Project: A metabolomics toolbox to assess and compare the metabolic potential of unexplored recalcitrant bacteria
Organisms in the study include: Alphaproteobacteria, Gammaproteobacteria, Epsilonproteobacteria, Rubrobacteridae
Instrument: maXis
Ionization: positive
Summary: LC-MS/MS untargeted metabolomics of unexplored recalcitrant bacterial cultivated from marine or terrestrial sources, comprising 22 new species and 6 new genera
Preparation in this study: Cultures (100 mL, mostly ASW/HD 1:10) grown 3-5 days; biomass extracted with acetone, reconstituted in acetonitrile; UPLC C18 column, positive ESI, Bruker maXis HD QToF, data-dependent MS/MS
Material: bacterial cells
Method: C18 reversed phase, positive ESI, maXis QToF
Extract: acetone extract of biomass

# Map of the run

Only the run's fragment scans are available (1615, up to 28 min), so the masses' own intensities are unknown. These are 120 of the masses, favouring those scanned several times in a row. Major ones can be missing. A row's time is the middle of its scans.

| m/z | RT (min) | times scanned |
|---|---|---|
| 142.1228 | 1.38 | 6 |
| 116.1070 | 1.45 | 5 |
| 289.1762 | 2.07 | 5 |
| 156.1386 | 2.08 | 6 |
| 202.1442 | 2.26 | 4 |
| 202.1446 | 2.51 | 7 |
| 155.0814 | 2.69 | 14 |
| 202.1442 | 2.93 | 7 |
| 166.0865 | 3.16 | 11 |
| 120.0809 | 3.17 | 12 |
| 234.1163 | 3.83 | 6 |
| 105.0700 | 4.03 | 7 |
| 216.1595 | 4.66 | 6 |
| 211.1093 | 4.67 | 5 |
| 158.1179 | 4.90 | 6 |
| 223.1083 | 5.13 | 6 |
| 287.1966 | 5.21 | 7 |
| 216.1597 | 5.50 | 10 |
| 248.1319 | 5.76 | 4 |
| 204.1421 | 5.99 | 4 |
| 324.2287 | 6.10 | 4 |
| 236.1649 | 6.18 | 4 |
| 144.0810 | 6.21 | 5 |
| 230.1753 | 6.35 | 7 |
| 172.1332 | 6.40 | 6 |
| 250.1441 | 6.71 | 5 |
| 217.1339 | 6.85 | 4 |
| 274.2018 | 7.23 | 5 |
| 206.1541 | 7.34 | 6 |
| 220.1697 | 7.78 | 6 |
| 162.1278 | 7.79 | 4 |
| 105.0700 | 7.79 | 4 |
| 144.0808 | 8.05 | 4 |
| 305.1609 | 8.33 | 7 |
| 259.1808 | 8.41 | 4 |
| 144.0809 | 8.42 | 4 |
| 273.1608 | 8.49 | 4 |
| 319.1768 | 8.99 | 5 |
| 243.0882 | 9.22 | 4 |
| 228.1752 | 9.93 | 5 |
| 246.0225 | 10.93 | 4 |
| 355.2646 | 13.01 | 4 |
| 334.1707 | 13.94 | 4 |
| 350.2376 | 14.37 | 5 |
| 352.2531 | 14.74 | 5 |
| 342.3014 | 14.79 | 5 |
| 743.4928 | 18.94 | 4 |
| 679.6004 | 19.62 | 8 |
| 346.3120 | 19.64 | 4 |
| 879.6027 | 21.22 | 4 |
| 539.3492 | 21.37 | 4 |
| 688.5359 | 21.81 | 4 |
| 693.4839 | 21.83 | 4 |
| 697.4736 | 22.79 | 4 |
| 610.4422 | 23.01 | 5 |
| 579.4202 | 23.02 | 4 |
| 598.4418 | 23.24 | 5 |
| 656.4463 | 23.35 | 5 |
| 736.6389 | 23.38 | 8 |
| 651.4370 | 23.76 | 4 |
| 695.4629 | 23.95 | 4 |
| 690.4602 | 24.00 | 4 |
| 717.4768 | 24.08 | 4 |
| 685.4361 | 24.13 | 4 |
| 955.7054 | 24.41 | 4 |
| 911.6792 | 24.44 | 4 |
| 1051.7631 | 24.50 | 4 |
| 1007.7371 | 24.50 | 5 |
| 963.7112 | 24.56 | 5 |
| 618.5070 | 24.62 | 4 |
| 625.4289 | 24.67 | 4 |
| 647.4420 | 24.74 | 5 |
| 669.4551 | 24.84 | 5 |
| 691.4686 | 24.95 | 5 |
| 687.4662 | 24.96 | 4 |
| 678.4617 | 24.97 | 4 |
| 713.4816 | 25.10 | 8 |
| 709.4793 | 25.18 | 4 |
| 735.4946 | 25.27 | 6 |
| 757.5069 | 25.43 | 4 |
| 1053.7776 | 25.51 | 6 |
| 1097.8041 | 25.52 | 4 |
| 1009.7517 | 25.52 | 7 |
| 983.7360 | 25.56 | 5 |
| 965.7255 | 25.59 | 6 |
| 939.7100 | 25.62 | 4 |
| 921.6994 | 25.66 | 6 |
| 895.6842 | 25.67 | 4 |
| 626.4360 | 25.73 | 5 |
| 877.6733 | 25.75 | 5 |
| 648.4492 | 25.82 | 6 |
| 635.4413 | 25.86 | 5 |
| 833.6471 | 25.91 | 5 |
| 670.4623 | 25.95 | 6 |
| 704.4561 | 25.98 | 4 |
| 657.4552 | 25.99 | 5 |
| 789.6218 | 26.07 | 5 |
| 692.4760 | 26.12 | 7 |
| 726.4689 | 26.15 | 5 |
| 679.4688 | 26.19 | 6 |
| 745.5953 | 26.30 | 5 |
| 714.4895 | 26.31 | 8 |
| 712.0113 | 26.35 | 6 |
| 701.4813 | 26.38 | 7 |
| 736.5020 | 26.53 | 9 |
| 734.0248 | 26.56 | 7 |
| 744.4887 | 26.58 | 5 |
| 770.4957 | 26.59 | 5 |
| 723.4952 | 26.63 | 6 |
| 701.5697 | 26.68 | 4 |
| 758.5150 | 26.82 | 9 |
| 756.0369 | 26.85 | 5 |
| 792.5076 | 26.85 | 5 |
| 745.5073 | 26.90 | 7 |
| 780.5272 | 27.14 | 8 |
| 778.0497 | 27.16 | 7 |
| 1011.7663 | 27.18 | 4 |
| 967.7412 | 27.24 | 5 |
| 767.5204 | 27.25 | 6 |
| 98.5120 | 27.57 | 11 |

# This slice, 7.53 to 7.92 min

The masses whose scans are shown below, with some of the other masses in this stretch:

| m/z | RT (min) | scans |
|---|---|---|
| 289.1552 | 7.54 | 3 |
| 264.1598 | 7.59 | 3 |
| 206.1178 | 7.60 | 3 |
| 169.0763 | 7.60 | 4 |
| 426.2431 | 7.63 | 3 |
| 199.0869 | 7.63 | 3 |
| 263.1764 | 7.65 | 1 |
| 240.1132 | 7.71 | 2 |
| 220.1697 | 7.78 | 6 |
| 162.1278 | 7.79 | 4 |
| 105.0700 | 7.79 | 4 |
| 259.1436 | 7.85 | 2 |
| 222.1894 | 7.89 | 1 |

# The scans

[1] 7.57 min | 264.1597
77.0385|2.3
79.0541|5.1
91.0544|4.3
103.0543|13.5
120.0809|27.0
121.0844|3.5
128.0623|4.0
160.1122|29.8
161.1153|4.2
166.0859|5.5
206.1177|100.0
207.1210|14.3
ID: Ion C15H22NO3+, likely [M+H]+ of C15H21NO3; structure open. (p = 0.99). Likely class: Carboxylic acids and derivatives.
Peak formulas, by exact mass:
206.1177 C12H16NO2+
166.0859 C9H12NO2+
160.1122 C11H14N+
120.0809 C8H10N+
103.0543 C8H7+
91.0544 C7H7+
79.0541 C6H7+
Ranked candidates for C15H21NO3 [M+H]+:
CC(=O)CC(C)(C)NC(Cc1ccccc1)C(=O)O (in silico) 0.11
not listed 0.89

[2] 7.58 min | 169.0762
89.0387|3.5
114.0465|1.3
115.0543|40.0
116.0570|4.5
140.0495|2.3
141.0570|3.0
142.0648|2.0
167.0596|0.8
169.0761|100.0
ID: C11H8N2, seen as [M+H]+. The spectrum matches Norharman, c1ccc2c(c1)[nH]c1cnccc12 (MSI level 2). Class: Organoheterocyclic compounds > Indoles and derivatives.
Peak formulas, by exact mass:
169.0761 C11H9N2+ (precursor)
142.0648 C10H8N+
140.0495 C10H6N+
115.0543 C9H7+

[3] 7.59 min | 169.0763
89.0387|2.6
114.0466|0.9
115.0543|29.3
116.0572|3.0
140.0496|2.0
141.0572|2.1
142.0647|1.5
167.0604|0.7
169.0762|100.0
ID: C11H8N2, seen as [M+H]+. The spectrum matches Norharman, c1ccc2c(c1)[nH]c1cnccc12 (MSI level 2). Isomers are not excluded. Compound class: Organoheterocyclic compounds > Indoles and derivatives.
Peak formulas, by exact mass:
169.0762 C11H9N2+ (precursor)
142.0647 C10H8N+
140.0496 C10H6N+
115.0543 C9H7+

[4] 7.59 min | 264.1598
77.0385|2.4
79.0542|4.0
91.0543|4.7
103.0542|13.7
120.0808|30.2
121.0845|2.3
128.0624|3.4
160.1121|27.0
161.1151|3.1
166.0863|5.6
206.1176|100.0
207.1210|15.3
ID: Ion C15H22NO3+, likely [M+H]+ of C15H21NO3; structure open. (p = 0.99). Likely class: Carboxylic acids and derivatives.
Peak formulas, by exact mass:
206.1176 C12H16NO2+
166.0863 C9H12NO2+
160.1121 C11H14N+
120.0808 C8H10N+
103.0542 C8H7+
91.0543 C7H7+
79.0542 C6H7+
Ranked candidates for C15H21NO3 [M+H]+:
CC(=O)CC(C)(C)NC(Cc1ccccc1)C(=O)O (in silico) 0.11
not listed 0.89

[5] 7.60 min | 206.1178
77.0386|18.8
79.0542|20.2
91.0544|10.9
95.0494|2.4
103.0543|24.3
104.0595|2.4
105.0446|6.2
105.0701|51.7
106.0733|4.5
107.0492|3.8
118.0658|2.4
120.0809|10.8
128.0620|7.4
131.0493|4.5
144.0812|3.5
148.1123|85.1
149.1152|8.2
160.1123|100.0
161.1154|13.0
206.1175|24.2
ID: Ion C12H16NO2+, likely [M+H]+ of C12H15NO2; structure open. (p = 0.86).
Peak formulas, by exact mass:
206.1175 C12H16NO2+ (precursor)
160.1123 C11H14N+
148.1123 C10H14N+
131.0493 C9H7O+
120.0809 C8H10N+
105.0701 C8H9+
103.0543 C8H7+
91.0544 C7H7+
79.0542 C6H7+
77.0386 C6H5+
Ranked candidates for C12H15NO2 [M+H]+:
2-(cyclopropylamino)-3-phenylpropanoic acid, O=C(O)C(Cc1ccccc1)NC1CC1 0.08
3-phenyl-2-(prop-2-enylamino)propanoic acid, C=CCNC(Cc1ccccc1)C(=O)O 0.05
not listed 0.87

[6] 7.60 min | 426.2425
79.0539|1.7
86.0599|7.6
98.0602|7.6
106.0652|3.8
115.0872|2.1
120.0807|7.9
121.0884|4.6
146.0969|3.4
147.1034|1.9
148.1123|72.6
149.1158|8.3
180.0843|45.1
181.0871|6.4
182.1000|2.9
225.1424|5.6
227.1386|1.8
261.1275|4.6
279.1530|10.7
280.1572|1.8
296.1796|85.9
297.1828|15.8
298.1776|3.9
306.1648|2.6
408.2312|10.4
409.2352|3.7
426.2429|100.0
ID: Precursor loses H2O to 408.2312. By mass alone: 148.1123 C10H14N+, 120.0807 C8H10N+, 86.0599 C4H8NO+. Tentative formulas, best first: C21H36N3O4S+, score 0.46. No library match.

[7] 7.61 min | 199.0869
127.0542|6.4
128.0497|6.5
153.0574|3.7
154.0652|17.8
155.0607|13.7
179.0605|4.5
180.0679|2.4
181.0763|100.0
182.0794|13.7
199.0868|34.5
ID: Ion C12H11N2O+, likely [M+H]+ of C12H10N2O; structure open. (p = 0.99).
Peak formulas, by exact mass:
199.0868 C12H11N2O+ (precursor)
181.0763 C12H9N2+
155.0607 C10H7N2+
154.0652 C11H8N+
128.0497 C9H6N+
127.0542 C10H7+
Ranked candidates for C12H10N2O [M+H]+:
OCc1nccc2c1[nH]c1ccccc12 0.19
9H-pyrido[3,4-b]indol-3-ylmethanol, OCc1cc2c(cn1)[nH]c1ccccc12 0.12
not listed 0.69

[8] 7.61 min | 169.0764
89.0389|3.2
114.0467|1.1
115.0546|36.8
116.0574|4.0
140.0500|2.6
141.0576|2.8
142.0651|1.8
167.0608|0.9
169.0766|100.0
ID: C11H8N2, seen as [M+H]+. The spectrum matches Norharman, c1ccc2c(c1)[nH]c1cnccc12 (MSI level 2). Regioisomers cannot be ruled out by MS2. Compound class: Indoles and derivatives.
Peak formulas, by exact mass:
169.0766 C11H9N2+ (precursor)
142.0651 C10H8N+
140.0500 C10H6N+
115.0546 C9H7+
89.0389 C7H5+

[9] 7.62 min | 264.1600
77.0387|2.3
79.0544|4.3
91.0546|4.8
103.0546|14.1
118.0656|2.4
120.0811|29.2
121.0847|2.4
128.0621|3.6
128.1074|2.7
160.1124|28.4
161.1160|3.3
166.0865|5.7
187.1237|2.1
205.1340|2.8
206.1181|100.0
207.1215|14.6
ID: Ion C15H22NO3+, likely [M+H]+ of C15H21NO3; structure open. (p = 0.99). Likely class: Carboxylic acids and derivatives.
Peak formulas, by exact mass:
206.1181 C12H16NO2+
166.0865 C9H12NO2+
160.1124 C11H14N+
120.0811 C8H10N+
103.0546 C8H7+
91.0546 C7H7+
79.0544 C6H7+
Ranked candidates for C15H21NO3 [M+H]+:
CC(=O)CC(C)(C)NC(Cc1ccccc1)C(=O)O (in silico) 0.11
not listed 0.89

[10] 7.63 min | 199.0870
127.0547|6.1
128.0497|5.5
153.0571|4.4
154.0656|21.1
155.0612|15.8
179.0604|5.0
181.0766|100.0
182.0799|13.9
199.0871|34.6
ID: Ion C12H11N2O+, likely [M+H]+ of C12H10N2O; structure open. (p = 0.99).
Peak formulas, by exact mass:
199.0871 C12H11N2O+ (precursor)
181.0766 C12H9N2+
155.0612 C10H7N2+
154.0656 C11H8N+
128.0497 C9H6N+
127.0547 C10H7+
Ranked candidates for C12H10N2O [M+H]+:
OCc1nccc2c1[nH]c1ccccc12 0.19
9H-pyrido[3,4-b]indol-3-ylmethanol, OCc1cc2c(cn1)[nH]c1ccccc12 0.12
not listed 0.69

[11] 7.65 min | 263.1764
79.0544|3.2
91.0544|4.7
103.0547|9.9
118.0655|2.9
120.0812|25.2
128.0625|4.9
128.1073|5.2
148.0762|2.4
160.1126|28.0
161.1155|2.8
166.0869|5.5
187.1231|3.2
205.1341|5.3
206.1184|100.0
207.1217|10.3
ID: Ion C15H23N2O2+, likely [M+H]+ of C15H22N2O2; structure open. (p = 0.80).
Peak formulas, by exact mass:
206.1184 C12H16NO2+
205.1341 C12H17N2O+
166.0869 C9H12NO2+
160.1126 C11H14N+
128.1073 C7H14NO+
120.0812 C8H10N+
103.0547 C8H7+
91.0544 C7H7+

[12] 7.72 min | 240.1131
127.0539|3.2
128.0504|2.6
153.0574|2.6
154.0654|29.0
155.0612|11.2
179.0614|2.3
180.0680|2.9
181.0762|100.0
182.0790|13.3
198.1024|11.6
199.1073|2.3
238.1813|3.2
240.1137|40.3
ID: Ion C14H14N3O+, likely [M+H]+ of C14H13N3O; structure open. (p = 0.99).
Peak formulas, by exact mass:
240.1137 C14H14N3O+ (precursor)
198.1024 C12H12N3+
181.0762 C12H9N2+
155.0612 C10H7N2+
154.0654 C11H8N+
Ranked candidates for C14H13N3O [M+H]+:
CC(=O)NCc1nccc2c1[nH]c1ccccc12 (in silico) 0.17
N-[3-(5-cyano-1H-indol-3-yl)prop-2-enyl]acetamide, CC(=O)NCC=Cc1c[nH]c2ccc(C#N)cc12 0.04
not listed 0.79

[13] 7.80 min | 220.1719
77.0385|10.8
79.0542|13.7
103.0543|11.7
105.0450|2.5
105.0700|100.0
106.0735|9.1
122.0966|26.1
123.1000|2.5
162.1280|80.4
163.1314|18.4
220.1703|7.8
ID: Ion C14H22NO+, likely [M+H]+ of C14H21NO; structure open. (p = 0.99). Likely class: Benzene and substituted derivatives.
Peak formulas, by exact mass:
220.1703 C14H22NO+ (precursor)
162.1280 C11H16N+
122.0966 C8H12N+
105.0700 C8H9+
103.0543 C8H7+
79.0542 C6H7+
77.0385 C6H5+
Ranked candidates for C14H21NO [M+H]+:
CC(=O)CC(C)(C)NCCc1ccccc1 (in silico) 0.22
not listed 0.78

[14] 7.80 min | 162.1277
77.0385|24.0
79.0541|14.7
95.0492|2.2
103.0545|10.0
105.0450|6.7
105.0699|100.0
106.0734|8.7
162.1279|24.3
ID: Composition C11H16N+; not identified further. (p = 0.98). Likely class: Benzene and substituted derivatives. Possibly formed in the source.
Peak formulas, by exact mass:
162.1279 C11H16N+ (precursor)
105.0699 C8H9+
103.0545 C8H7+
79.0541 C6H7+
77.0385 C6H5+

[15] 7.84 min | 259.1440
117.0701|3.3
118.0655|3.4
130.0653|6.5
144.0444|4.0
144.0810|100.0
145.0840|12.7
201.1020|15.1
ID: Ion C15H19N2O2+, likely [M+H]+ of C15H18N2O2; structure open. (p = 0.97). Likely class: Indoles and derivatives.
Peak formulas, by exact mass:
201.1020 C12H13N2O+
144.0810 C10H10N+
144.0444 C9H6NO+
130.0653 C9H8N+

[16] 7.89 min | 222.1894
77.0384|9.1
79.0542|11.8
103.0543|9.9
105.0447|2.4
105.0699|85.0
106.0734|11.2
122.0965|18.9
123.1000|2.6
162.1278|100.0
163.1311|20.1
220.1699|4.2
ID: Formula: undetermined. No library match.

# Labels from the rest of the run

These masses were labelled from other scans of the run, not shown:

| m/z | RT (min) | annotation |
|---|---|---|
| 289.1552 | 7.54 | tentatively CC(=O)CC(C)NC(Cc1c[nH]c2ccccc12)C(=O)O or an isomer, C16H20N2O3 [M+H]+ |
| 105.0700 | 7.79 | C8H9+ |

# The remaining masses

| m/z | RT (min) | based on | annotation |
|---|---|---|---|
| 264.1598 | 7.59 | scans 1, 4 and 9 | probably C15H21NO3 [M+H]+ |
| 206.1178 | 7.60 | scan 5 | probably C12H15NO2 [M+H]+ |
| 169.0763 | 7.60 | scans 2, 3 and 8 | putatively Norharman, C11H8N2 [M+H]+ |
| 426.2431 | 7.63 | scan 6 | not assigned |
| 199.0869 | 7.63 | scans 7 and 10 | probably C12H10N2O [M+H]+ |
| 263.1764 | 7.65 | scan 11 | probably C15H22N2O2 [M+H]+ |
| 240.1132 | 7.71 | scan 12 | probably C14H13N3O [M+H]+ |
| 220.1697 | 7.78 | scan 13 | probably C14H21NO [M+H]+ |
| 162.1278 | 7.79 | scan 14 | C11H16N+ |
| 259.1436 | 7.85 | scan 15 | probably C15H18N2O2 [M+H]+ |
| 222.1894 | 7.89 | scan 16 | not assigned |